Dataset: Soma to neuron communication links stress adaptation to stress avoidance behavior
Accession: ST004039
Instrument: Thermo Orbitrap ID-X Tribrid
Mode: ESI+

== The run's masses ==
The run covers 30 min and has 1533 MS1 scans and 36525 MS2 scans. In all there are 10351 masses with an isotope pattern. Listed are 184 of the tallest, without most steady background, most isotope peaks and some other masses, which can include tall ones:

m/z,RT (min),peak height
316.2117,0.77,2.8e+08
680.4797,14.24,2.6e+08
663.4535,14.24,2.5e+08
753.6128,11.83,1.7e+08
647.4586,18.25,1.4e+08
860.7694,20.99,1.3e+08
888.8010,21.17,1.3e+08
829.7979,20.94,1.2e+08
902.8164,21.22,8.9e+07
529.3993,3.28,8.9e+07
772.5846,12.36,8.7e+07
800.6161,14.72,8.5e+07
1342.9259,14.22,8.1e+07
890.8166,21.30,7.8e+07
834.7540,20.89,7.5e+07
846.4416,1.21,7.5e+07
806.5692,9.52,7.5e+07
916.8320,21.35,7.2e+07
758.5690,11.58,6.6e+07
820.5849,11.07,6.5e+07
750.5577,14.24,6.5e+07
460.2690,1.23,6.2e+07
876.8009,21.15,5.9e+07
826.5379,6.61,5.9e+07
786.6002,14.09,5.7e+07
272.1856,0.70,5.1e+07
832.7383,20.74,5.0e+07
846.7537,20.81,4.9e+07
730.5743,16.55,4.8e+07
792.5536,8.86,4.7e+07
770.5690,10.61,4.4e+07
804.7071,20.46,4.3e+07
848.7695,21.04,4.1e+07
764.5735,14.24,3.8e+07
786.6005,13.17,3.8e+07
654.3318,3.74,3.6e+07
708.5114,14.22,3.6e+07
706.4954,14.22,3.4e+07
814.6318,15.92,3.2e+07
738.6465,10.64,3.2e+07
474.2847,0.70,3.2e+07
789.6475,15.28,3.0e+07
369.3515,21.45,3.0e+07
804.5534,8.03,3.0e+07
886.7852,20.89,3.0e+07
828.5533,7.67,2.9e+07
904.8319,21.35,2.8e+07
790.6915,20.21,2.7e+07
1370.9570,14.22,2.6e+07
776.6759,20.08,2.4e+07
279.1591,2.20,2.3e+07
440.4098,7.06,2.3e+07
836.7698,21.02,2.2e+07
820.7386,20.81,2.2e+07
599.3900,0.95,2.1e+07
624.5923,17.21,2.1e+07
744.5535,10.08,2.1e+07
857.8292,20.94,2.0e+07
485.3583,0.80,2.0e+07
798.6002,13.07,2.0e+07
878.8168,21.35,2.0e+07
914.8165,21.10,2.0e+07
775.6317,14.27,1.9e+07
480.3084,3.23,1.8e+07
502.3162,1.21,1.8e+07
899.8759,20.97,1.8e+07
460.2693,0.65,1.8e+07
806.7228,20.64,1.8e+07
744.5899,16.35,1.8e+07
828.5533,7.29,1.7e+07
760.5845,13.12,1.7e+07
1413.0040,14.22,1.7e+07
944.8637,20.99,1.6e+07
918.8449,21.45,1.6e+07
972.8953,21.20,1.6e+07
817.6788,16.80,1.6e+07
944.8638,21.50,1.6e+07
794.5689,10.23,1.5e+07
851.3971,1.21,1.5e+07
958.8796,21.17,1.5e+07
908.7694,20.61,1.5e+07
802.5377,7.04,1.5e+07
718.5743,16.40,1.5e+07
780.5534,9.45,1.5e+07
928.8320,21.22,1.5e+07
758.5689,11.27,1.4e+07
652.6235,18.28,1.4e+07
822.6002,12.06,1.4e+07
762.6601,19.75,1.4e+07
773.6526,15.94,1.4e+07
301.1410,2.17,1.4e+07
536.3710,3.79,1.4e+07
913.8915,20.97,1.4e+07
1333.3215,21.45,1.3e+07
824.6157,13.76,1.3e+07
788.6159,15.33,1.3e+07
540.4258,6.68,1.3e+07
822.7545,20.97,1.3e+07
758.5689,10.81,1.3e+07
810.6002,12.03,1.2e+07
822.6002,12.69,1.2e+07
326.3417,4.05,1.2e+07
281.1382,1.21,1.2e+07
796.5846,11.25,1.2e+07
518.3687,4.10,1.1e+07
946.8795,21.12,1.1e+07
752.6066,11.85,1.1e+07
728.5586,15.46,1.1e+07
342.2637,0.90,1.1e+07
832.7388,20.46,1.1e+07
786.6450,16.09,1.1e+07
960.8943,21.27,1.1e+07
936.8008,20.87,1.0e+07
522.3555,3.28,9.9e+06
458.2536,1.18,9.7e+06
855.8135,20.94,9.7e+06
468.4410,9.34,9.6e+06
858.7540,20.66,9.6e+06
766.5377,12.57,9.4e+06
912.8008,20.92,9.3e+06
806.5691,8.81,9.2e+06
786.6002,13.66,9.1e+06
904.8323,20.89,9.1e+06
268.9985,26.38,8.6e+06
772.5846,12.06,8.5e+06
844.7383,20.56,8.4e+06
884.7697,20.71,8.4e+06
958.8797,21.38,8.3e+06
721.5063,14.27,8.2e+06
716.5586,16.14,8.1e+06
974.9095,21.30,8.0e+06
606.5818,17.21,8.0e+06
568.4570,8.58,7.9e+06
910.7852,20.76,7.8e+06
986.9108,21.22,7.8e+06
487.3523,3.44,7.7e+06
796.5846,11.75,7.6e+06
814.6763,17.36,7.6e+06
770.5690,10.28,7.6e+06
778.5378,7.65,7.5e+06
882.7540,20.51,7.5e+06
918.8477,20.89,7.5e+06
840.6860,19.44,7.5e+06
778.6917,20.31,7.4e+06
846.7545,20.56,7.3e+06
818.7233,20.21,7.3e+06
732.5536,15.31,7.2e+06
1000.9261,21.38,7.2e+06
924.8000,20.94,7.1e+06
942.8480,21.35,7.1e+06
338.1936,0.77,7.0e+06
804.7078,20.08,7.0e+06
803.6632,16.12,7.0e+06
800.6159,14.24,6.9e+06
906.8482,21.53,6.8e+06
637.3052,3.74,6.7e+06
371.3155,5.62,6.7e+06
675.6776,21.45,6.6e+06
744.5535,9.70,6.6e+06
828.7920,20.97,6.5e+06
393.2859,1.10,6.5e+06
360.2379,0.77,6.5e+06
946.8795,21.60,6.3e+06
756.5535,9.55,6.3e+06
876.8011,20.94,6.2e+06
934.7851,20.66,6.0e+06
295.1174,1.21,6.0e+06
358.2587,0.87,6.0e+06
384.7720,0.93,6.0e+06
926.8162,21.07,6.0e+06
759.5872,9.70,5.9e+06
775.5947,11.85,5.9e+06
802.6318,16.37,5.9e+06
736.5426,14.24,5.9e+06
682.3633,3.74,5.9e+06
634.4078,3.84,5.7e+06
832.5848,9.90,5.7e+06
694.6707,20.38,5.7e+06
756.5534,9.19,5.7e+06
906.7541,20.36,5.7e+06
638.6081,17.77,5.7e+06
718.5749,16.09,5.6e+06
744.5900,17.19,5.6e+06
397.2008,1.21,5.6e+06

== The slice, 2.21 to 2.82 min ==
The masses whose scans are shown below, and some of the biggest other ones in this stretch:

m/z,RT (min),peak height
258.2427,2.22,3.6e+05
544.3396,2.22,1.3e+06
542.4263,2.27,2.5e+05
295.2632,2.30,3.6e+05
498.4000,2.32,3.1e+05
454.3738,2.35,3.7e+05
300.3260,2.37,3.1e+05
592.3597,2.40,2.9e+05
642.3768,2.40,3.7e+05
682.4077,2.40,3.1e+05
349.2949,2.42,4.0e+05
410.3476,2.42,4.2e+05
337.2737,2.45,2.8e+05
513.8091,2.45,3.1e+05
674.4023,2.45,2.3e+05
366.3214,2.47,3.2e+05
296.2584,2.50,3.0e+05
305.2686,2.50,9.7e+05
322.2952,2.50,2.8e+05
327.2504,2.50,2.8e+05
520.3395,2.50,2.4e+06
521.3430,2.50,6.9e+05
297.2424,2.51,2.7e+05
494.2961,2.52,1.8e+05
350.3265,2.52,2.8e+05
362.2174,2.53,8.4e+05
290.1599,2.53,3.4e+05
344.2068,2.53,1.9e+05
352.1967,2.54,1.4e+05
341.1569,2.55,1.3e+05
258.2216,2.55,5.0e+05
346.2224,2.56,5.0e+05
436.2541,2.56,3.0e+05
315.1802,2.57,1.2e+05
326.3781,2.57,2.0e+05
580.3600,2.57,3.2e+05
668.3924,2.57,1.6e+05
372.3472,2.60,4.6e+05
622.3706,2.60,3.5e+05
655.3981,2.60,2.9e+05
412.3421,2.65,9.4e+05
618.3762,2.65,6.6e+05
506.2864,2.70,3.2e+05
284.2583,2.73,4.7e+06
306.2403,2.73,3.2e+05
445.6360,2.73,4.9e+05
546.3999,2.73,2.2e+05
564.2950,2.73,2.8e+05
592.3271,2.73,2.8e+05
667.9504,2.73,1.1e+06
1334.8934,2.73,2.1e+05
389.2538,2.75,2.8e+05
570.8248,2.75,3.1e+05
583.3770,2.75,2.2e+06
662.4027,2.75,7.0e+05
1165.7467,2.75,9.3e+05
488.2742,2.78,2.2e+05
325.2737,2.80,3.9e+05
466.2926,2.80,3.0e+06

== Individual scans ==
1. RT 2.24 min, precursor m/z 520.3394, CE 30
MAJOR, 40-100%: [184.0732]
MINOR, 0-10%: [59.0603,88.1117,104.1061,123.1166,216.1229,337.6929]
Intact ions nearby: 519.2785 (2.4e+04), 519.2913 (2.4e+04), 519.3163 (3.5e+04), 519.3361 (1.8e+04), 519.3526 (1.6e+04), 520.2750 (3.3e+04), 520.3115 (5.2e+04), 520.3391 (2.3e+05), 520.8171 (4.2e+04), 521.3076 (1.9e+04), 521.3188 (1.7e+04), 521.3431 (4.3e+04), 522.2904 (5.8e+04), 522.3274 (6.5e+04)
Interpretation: Lipid: LPC 18:2 (C26H50NO7P, [M+H]+).
Assigned peaks: m/z 184.0732 C5H15NO4P+

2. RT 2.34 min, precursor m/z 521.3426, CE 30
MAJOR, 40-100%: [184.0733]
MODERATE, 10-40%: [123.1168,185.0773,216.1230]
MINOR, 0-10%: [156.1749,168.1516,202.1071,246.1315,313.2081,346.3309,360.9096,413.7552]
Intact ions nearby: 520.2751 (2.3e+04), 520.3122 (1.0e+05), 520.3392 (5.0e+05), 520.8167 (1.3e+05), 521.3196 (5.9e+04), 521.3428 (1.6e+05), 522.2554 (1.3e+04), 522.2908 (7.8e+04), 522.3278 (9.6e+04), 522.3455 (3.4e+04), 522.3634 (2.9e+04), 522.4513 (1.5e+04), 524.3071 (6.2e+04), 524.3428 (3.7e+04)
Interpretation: A weak lead: LPC 18:2, C26H50NO7P, [M+H]+. What was isolated is the M+1 isotope of that ion. The spectrum may be mixed.

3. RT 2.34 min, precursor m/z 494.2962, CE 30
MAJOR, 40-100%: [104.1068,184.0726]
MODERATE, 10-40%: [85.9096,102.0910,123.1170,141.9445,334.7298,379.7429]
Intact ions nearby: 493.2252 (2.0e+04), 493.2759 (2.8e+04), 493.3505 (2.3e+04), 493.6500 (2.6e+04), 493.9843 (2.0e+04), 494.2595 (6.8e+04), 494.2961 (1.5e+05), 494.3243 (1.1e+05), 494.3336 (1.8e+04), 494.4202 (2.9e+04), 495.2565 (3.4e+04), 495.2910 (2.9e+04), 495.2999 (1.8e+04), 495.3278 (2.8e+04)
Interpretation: Low-mass fragments fit 123.1170 C9H15+, 104.1068 C5H14NO+, 102.0910 C5H12NO+. Formula: undetermined. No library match. The spectrum may be mixed.

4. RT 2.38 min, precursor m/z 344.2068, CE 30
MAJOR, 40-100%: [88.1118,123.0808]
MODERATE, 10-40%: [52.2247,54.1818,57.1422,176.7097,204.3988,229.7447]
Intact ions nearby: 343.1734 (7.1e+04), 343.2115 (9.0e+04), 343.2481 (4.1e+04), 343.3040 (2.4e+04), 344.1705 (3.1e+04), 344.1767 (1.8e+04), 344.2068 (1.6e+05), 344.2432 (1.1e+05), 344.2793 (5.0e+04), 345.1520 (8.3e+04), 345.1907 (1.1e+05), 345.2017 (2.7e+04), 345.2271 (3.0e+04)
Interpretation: Ion formula probably C17H30NO6+. This ion alone may not settle the call. Some main peaks are unassigned, so the spectrum may be mixed. The spectrum may be mixed.

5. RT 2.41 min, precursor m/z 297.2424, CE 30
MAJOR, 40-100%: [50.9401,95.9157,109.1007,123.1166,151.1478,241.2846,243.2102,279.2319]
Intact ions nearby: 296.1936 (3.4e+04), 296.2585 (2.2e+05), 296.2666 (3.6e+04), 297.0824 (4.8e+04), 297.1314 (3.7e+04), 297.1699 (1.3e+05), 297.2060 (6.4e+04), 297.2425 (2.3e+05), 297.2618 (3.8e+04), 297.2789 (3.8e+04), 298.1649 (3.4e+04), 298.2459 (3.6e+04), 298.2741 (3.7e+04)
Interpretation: The ion is C18H33O3+.
Assigned peaks: m/z 279.2319 C18H31O2+ loss of H2O | m/z 243.2102 C18H27+ loss of 3 H2O | m/z 151.1478 C11H19+ | m/z 123.1166 C9H15+ | m/z 109.1007 C8H13+

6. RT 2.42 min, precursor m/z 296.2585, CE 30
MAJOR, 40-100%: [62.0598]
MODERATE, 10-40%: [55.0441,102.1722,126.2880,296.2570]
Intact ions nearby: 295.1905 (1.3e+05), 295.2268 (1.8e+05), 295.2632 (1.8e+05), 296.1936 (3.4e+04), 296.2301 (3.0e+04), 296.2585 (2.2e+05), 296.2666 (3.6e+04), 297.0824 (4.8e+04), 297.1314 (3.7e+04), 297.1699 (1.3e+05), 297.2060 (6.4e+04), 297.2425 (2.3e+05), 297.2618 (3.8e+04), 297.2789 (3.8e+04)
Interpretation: A weak lead: NAE 16:2, C18H33NO2, [M+H]+. A better scan would help confirm this.
Assigned peaks: m/z 296.2570 precursor | m/z 62.0598 C2H8NO+

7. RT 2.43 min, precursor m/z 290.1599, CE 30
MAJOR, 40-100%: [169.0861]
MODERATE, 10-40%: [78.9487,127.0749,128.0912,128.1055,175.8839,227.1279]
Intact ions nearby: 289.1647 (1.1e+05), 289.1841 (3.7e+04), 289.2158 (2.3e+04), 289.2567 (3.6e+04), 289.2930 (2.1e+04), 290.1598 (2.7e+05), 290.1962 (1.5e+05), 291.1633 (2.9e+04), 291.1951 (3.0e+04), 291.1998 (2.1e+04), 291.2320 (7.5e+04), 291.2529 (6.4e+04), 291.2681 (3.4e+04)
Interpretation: C13H24NO6+; most likely C13H20O6 as [M+NH4]+. No structure assigned.
Assigned peaks: m/z 227.1279 C12H19O4+ loss of CH5NO2 | m/z 169.0861 C9H13O3+ | m/z 127.0749 C7H11O2+

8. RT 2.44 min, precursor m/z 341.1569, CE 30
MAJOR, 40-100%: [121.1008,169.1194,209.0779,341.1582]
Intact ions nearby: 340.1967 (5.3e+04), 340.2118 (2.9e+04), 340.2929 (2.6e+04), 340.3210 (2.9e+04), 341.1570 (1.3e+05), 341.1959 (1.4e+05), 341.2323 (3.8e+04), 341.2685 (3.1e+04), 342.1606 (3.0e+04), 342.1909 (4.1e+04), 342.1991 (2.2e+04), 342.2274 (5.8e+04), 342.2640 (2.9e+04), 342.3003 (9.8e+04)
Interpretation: The ion is C15H26NaO7+. This ion alone may not settle the call.
Assigned peaks: m/z 341.1582 precursor | m/z 209.0779 C9H14NaO4+ | m/z 169.1194 C8H18NaO2+ | m/z 121.1008 C9H13+

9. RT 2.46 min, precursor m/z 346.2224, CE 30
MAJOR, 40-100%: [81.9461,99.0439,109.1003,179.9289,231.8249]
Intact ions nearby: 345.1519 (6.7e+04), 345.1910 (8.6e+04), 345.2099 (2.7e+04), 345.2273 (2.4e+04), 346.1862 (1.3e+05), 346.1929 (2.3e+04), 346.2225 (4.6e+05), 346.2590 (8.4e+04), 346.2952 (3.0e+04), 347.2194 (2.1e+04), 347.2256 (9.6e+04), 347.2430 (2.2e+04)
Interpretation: The ion is C17H32NO6+. A better scan would help confirm this. Some main peaks are unassigned, so the spectrum may be mixed.

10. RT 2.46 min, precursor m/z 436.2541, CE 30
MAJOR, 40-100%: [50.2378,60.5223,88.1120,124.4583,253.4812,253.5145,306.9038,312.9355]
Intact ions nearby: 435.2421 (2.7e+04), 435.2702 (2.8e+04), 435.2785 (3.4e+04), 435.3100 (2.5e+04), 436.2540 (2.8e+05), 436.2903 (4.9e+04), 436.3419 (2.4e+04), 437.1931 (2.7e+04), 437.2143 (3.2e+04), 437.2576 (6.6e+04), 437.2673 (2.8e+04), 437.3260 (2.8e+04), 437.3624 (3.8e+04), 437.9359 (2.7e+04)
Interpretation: Ion formula probably C20H38NO9+. This ion alone may not settle the call. Some main peaks are unassigned, so the spectrum may be mixed.

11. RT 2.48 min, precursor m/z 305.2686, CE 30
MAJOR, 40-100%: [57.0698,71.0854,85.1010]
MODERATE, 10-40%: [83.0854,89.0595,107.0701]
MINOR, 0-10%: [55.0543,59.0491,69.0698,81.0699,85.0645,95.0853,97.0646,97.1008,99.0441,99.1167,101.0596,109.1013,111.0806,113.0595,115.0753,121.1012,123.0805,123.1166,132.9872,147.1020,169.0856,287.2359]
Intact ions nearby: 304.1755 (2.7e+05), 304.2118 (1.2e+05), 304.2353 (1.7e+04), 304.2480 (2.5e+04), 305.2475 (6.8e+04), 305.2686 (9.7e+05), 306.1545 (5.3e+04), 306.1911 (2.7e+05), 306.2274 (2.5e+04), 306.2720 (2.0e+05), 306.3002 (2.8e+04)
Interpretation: C17H37O4+; most likely C17H36O4 as [M+H]+. No structure assigned.
Structure candidates for C17H36O4 [M+H]+, most likely first: 2-[2-(2-undecoxyethoxy)ethoxy]ethanol, CCCCCCCCCCCOCCOCCOCCO 17% | 2-[2-[2-(8-methyldecoxy)ethoxy]ethoxy]ethanol, CCC(C)CCCCCCCOCCOCCOCCO 13% | something else 70%
Assigned peaks: m/z 123.0805 C8H11O+ | m/z 113.0595 C6H9O2+ | m/z 107.0701 C4H11O3+ | m/z 99.1167 C7H15+ | m/z 97.1008 C7H13+ | m/z 97.0646 C6H9O+ | m/z 85.1010 C6H13+ | m/z 83.0854 C6H11+ | m/z 71.0854 C5H11+ | m/z 69.0698 C5H9+ | m/z 59.0491 C3H7O+ | m/z 57.0698 C4H9+

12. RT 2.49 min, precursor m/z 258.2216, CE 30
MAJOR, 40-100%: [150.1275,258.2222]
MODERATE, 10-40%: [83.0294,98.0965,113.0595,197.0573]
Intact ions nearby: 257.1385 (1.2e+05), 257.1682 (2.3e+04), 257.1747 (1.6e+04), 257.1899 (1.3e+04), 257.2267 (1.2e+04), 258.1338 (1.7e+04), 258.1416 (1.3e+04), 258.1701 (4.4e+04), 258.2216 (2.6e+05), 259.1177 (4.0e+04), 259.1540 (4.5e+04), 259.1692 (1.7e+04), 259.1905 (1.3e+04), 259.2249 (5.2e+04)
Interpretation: The ion is C18H28N+.
Assigned peaks: m/z 258.2222 precursor | m/z 150.1275 C10H16N+ | m/z 98.0965 C6H12N+

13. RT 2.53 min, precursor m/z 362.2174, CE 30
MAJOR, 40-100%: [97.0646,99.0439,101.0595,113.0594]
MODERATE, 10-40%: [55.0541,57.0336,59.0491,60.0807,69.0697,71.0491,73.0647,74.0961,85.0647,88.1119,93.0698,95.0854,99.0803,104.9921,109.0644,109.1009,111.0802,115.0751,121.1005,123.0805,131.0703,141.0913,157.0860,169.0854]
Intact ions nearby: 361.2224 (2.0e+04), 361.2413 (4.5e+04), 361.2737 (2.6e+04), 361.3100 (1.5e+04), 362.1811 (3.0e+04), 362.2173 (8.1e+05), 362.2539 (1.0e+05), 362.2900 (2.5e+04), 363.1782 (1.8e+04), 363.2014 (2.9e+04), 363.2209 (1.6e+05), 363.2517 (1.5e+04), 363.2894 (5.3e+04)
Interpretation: Ion formula probably C17H32NO7+.
Assigned peaks: m/z 169.0854 C9H13O3+ | m/z 157.0860 C8H13O3+ | m/z 141.0913 C8H13O2+ | m/z 131.0703 C6H11O3+ | m/z 123.0805 C8H11O+ | m/z 121.1005 C9H13+ | m/z 115.0751 C6H11O2+ | m/z 113.0594 C6H9O2+ | m/z 111.0802 C7H11O+ | m/z 109.1009 C8H13+ | m/z 109.0644 C7H9O+ | m/z 101.0595 C5H9O2+ | m/z 99.0803 C6H11O+ | m/z 99.0439 C5H7O2+ | m/z 97.0646 C6H9O+ | m/z 95.0854 C7H11+ | m/z 93.0698 C7H9+ | m/z 88.1119 C5H14N+ | m/z 85.0647 C5H9O+ | m/z 74.0961 C4H12N+ | m/z 73.0647 C4H9O+ | m/z 71.0491 C4H7O+ | m/z 69.0697 C5H9+ | m/z 60.0807 C3H10N+ | m/z 59.0491 C3H7O+ | m/z 57.0336 C3H5O+ | m/z 55.0541 C4H7+

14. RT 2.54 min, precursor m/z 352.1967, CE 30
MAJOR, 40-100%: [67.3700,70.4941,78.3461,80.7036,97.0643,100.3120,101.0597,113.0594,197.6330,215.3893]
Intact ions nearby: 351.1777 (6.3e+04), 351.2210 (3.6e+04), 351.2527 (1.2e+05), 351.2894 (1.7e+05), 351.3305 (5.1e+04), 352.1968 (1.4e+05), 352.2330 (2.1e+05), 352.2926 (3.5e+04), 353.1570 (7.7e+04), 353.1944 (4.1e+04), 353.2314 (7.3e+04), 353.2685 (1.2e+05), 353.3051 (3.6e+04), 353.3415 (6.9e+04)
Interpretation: The ion is C15H30NO8+. This ion alone may not settle the call. Some main peaks are unassigned, so the spectrum may be mixed. The spectrum may be mixed.

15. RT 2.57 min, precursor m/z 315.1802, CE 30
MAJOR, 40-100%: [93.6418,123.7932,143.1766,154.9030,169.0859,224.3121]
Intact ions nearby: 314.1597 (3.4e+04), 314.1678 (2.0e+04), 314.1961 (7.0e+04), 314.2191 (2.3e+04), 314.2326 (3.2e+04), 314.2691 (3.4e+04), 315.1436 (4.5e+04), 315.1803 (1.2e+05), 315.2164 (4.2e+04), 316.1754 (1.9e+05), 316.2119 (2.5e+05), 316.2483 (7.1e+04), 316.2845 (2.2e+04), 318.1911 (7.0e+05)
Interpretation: Ion formula probably C16H27O6+. This ion alone may not settle the call. Some main peaks are unassigned, so the spectrum may be mixed. The spectrum may be mixed.

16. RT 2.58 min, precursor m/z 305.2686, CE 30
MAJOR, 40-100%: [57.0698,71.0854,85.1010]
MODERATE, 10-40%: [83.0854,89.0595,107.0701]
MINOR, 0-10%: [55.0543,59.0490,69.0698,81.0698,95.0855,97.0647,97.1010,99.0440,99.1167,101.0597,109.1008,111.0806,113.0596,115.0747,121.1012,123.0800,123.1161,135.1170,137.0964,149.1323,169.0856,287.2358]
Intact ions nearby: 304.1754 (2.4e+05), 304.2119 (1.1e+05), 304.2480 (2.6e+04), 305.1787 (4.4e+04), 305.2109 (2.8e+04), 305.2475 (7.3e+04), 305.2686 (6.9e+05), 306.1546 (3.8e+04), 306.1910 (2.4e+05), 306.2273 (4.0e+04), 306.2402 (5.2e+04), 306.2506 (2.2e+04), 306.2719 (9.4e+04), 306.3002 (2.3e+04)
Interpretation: C17H37O4+; most likely C17H36O4 as [M+H]+. No structure assigned. Class: Organooxygen compounds.
Structure candidates for C17H36O4 [M+H]+, most likely first: 2-[2-(2-undecoxyethoxy)ethoxy]ethanol, CCCCCCCCCCCOCCOCCOCCO 17% | 2-[2-[2-(8-methyldecoxy)ethoxy]ethoxy]ethanol, CCC(C)CCCCCCCOCCOCCOCCO 13% | something else 70%
Assigned peaks: m/z 123.1161 C9H15+ | m/z 123.0800 C8H11O+ | m/z 115.0747 C6H11O2+ | m/z 113.0596 C6H9O2+ | m/z 109.1008 C8H13+ | m/z 107.0701 C4H11O3+ | m/z 101.0597 C5H9O2+ | m/z 99.1167 C7H15+ | m/z 99.0440 C5H7O2+ | m/z 97.1010 C7H13+ | m/z 97.0647 C6H9O+ | m/z 85.1010 C6H13+ | m/z 83.0854 C6H11+ | m/z 71.0854 C5H11+ | m/z 69.0698 C5H9+ | m/z 59.0490 C3H7O+ | m/z 57.0698 C4H9+

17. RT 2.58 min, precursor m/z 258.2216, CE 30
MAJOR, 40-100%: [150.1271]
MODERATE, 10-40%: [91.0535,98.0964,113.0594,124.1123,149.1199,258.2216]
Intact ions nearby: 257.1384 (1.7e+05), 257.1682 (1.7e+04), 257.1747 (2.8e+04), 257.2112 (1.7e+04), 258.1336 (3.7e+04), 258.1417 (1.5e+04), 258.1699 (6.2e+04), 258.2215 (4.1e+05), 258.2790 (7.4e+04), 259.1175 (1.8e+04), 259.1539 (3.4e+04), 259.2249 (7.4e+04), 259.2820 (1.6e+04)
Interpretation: Ion formula probably C18H28N+.
Assigned peaks: m/z 258.2216 precursor | m/z 150.1271 C10H16N+ | m/z 149.1199 C10H15N+• | m/z 124.1123 C8H14N+ | m/z 98.0964 C6H12N+ | m/z 91.0535 C7H7+

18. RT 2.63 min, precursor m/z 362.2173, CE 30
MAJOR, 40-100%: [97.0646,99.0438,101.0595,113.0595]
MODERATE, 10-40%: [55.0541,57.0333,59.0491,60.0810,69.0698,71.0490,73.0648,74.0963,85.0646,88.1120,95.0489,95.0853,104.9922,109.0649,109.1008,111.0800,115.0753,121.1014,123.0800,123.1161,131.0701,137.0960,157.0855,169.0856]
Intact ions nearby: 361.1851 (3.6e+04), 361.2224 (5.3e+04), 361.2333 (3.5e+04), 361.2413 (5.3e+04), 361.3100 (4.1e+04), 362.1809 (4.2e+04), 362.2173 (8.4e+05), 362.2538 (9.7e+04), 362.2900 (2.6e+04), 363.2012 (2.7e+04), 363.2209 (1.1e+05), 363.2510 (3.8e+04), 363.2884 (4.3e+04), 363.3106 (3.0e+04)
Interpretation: The ion is C17H32NO7+.
Assigned peaks: m/z 169.0856 C9H13O3+ | m/z 157.0855 C8H13O3+ | m/z 137.0960 C9H13O+ | m/z 131.0701 C6H11O3+ | m/z 123.1161 C9H15+ | m/z 123.0800 C8H11O+ | m/z 121.1014 C9H13+ | m/z 115.0753 C6H11O2+ | m/z 113.0595 C6H9O2+ | m/z 111.0800 C7H11O+ | m/z 109.1008 C8H13+ | m/z 109.0649 C7H9O+ | m/z 101.0595 C5H9O2+ | m/z 99.0438 C5H7O2+ | m/z 97.0646 C6H9O+ | m/z 95.0853 C7H11+ | m/z 95.0489 C6H7O+ | m/z 85.0646 C5H9O+ | m/z 73.0648 C4H9O+ | m/z 71.0490 C4H7O+ | m/z 69.0698 C5H9+ | m/z 59.0491 C3H7O+ | m/z 57.0333 C3H5O+ | m/z 55.0541 C4H7+

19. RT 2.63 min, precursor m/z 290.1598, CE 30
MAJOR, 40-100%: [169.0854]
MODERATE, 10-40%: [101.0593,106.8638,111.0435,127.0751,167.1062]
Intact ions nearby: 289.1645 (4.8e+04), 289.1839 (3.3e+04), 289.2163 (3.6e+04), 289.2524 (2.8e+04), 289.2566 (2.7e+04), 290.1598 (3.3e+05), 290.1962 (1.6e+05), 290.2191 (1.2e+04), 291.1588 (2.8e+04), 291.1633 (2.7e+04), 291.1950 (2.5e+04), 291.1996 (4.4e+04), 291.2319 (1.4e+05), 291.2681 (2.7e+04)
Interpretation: C13H24NO6+; most likely C13H20O6 as [M+NH4]+. No structure assigned.
Assigned peaks: m/z 169.0854 C9H13O3+ | m/z 167.1062 C10H15O2+ | m/z 127.0751 C7H11O2+ | m/z 111.0435 C6H7O2+ | m/z 101.0593 C5H9O2+

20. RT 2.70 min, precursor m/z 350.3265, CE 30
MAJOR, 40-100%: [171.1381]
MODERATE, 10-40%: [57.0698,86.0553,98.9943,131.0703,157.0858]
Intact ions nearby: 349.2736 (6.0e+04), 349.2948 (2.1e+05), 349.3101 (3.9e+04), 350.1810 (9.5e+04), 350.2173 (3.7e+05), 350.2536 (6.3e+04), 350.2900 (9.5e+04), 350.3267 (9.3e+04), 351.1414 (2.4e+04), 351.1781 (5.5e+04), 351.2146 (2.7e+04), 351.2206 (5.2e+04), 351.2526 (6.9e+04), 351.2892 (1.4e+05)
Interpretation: C19H44NO4+; most likely C19H40O4 as [M+NH4]+. No structure assigned. Class: Organooxygen compounds. A better scan would help confirm this. The spectrum may be mixed.
Structure candidates for C19H40O4 [M+NH4]+, most likely first: 2-[2-(2-tridecoxyethoxy)ethoxy]ethanol, CCCCCCCCCCCCCOCCOCCOCCO 39% | 2-[2-[2-(11-methyldodecoxy)ethoxy]ethoxy]ethanol, CC(C)CCCCCCCCCCOCCOCCOCCO 3% | something else 58%
Assigned peaks: m/z 171.1381 C10H19O2+ | m/z 131.0703 C6H11O3+ | m/z 57.0698 C4H9+

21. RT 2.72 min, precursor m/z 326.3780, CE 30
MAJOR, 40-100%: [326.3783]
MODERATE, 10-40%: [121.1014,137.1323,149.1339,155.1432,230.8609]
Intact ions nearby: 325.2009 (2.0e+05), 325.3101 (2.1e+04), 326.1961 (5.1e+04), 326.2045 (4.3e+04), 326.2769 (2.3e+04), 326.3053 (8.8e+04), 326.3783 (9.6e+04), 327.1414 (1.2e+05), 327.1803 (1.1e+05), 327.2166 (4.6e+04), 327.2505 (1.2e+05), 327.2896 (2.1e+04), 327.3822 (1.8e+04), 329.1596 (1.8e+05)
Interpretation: Ion formula probably C22H48N+. The spectrum may be mixed.

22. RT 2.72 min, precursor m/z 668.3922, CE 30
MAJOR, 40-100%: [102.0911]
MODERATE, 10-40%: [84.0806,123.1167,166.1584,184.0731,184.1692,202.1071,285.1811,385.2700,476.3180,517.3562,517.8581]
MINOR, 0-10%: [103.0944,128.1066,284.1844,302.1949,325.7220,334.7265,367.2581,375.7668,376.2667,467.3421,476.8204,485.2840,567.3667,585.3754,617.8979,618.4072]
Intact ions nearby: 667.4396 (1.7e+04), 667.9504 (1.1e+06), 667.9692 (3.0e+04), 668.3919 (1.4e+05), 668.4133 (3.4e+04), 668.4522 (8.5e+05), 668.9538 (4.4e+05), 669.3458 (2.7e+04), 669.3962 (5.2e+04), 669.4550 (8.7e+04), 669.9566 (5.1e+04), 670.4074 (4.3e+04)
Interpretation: Low-mass fragments fit 166.1584 C11H20N+, 128.1066 C7H14NO+, 123.1167 C9H15+, 102.0911 C5H12NO+, 84.0806 C5H10N+. Formula: undetermined. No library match. The spectrum may be mixed.

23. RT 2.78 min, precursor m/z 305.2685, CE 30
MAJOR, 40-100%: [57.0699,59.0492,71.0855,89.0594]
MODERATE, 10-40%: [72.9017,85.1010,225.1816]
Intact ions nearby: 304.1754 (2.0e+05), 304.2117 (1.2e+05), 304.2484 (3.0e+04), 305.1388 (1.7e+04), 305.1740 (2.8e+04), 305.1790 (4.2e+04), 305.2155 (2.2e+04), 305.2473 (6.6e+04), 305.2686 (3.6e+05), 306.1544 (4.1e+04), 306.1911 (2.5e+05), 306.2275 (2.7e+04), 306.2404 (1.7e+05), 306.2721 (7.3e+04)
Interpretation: C17H37O4+; most likely C17H36O4 as [M+H]+. No structure assigned.
Structure candidates for C17H36O4 [M+H]+, most likely first: 2-[2-(2-undecoxyethoxy)ethoxy]ethanol, CCCCCCCCCCCOCCOCCOCCO 17% | 2-[2-[2-(8-methyldecoxy)ethoxy]ethoxy]ethanol, CCC(C)CCCCCCCOCCOCCOCCO 13% | something else 70%
Assigned peaks: m/z 85.1010 C6H13+ | m/z 71.0855 C5H11+ | m/z 59.0492 C3H7O+ | m/z 57.0699 C4H9+

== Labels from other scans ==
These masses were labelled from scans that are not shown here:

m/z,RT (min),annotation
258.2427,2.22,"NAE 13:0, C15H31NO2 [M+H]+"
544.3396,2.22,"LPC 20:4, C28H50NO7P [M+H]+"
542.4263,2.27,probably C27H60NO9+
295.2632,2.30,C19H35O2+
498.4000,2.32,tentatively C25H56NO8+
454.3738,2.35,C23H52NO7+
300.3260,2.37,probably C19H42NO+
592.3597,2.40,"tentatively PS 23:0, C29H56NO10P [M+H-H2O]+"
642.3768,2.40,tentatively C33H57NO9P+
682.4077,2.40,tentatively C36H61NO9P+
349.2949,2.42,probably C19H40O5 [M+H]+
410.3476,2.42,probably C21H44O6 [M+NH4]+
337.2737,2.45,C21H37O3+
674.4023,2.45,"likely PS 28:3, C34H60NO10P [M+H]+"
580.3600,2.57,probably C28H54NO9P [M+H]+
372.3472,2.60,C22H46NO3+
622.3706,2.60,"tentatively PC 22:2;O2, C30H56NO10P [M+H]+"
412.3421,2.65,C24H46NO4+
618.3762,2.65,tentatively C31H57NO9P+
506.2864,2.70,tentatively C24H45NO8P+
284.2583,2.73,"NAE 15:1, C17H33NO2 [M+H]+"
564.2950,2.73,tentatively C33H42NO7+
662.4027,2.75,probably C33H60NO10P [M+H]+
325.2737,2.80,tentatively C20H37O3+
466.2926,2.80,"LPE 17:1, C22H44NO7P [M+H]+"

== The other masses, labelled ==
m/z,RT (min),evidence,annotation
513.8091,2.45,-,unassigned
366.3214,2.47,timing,probably [M+NH4]+ of the molecule that gives 349.2949 (C19H40O5)
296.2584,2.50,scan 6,"tentatively NAE 16:2, C18H33NO2 [M+H]+"
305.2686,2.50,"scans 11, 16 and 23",probably C17H36O4 [M+H]+
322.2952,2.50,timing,probably [M+NH4]+ of the molecule that gives 305.2686 (C17H36O4)
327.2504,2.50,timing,probably [M+Na]+ of the molecule that gives 305.2686 (C17H36O4)
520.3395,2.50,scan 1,"LPC 18:2, C26H50NO7P [M+H]+"
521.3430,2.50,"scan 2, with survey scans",probably an isotope peak of 520.3395
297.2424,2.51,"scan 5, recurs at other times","C18H33O3+ (perhaps background, or a peak's tail)"
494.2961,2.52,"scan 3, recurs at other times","unassigned (perhaps background, or a peak's tail)"
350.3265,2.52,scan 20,probably C19H40O4 [M+NH4]+ (the spectrum may be mixed)
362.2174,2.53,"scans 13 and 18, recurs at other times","tentatively C17H32NO7+ (perhaps background, or a peak's tail)"
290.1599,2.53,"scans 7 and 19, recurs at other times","probably C13H20O6 [M+NH4]+ (perhaps background, or a peak's tail)"
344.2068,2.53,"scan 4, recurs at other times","tentatively C17H30NO6+ (the spectrum may be mixed) (perhaps background, or a peak's tail)"
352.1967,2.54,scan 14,probably C15H30NO8+ (the spectrum may be mixed)
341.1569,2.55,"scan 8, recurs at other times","probably C15H26NaO7+ (perhaps background, or a peak's tail)"
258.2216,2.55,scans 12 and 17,C18H28N+
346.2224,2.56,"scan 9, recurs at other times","probably C17H32NO6+ (the spectrum may be mixed) (perhaps background, or a peak's tail)"
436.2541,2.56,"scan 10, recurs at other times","tentatively C20H38NO9+ (the spectrum may be mixed) (perhaps background, or a peak's tail)"
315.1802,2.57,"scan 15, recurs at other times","tentatively C16H27O6+ (the spectrum may be mixed) (perhaps background, or a peak's tail)"
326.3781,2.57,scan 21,tentatively C22H48N+ (the spectrum may be mixed)
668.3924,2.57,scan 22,unassigned
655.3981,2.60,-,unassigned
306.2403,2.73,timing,probably [M+Na]+ of the molecule that gives 284.2583 (NAE 15:1)
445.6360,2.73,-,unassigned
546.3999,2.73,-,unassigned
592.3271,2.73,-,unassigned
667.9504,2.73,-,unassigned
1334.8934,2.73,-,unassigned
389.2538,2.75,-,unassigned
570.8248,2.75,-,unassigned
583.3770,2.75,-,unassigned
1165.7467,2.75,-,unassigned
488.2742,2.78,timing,probably [M+Na]+ of the molecule that gives 466.2926 (LPE 17:1)

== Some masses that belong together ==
- At 2.42 min, 2 masses probably come from one molecule, C19H40O5: 349.2949 [M+H]+ and 366.3214 [M+NH4]+.
- At 2.50 min, 3 masses probably come from one molecule, C17H36O4: 305.2686 [M+H]+, 327.2504 [M+Na]+ and 322.2952 [M+NH4]+.
- At 2.73 min, 2 masses probably come from one molecule, NAE 15:1 (C17H33NO2): 284.2583 [M+H]+ and 306.2403 [M+Na]+.
- At 2.80 min, 2 masses probably come from one molecule, LPE 17:1 (C22H44NO7P): 466.2926 [M+H]+ and 488.2742 [M+Na]+.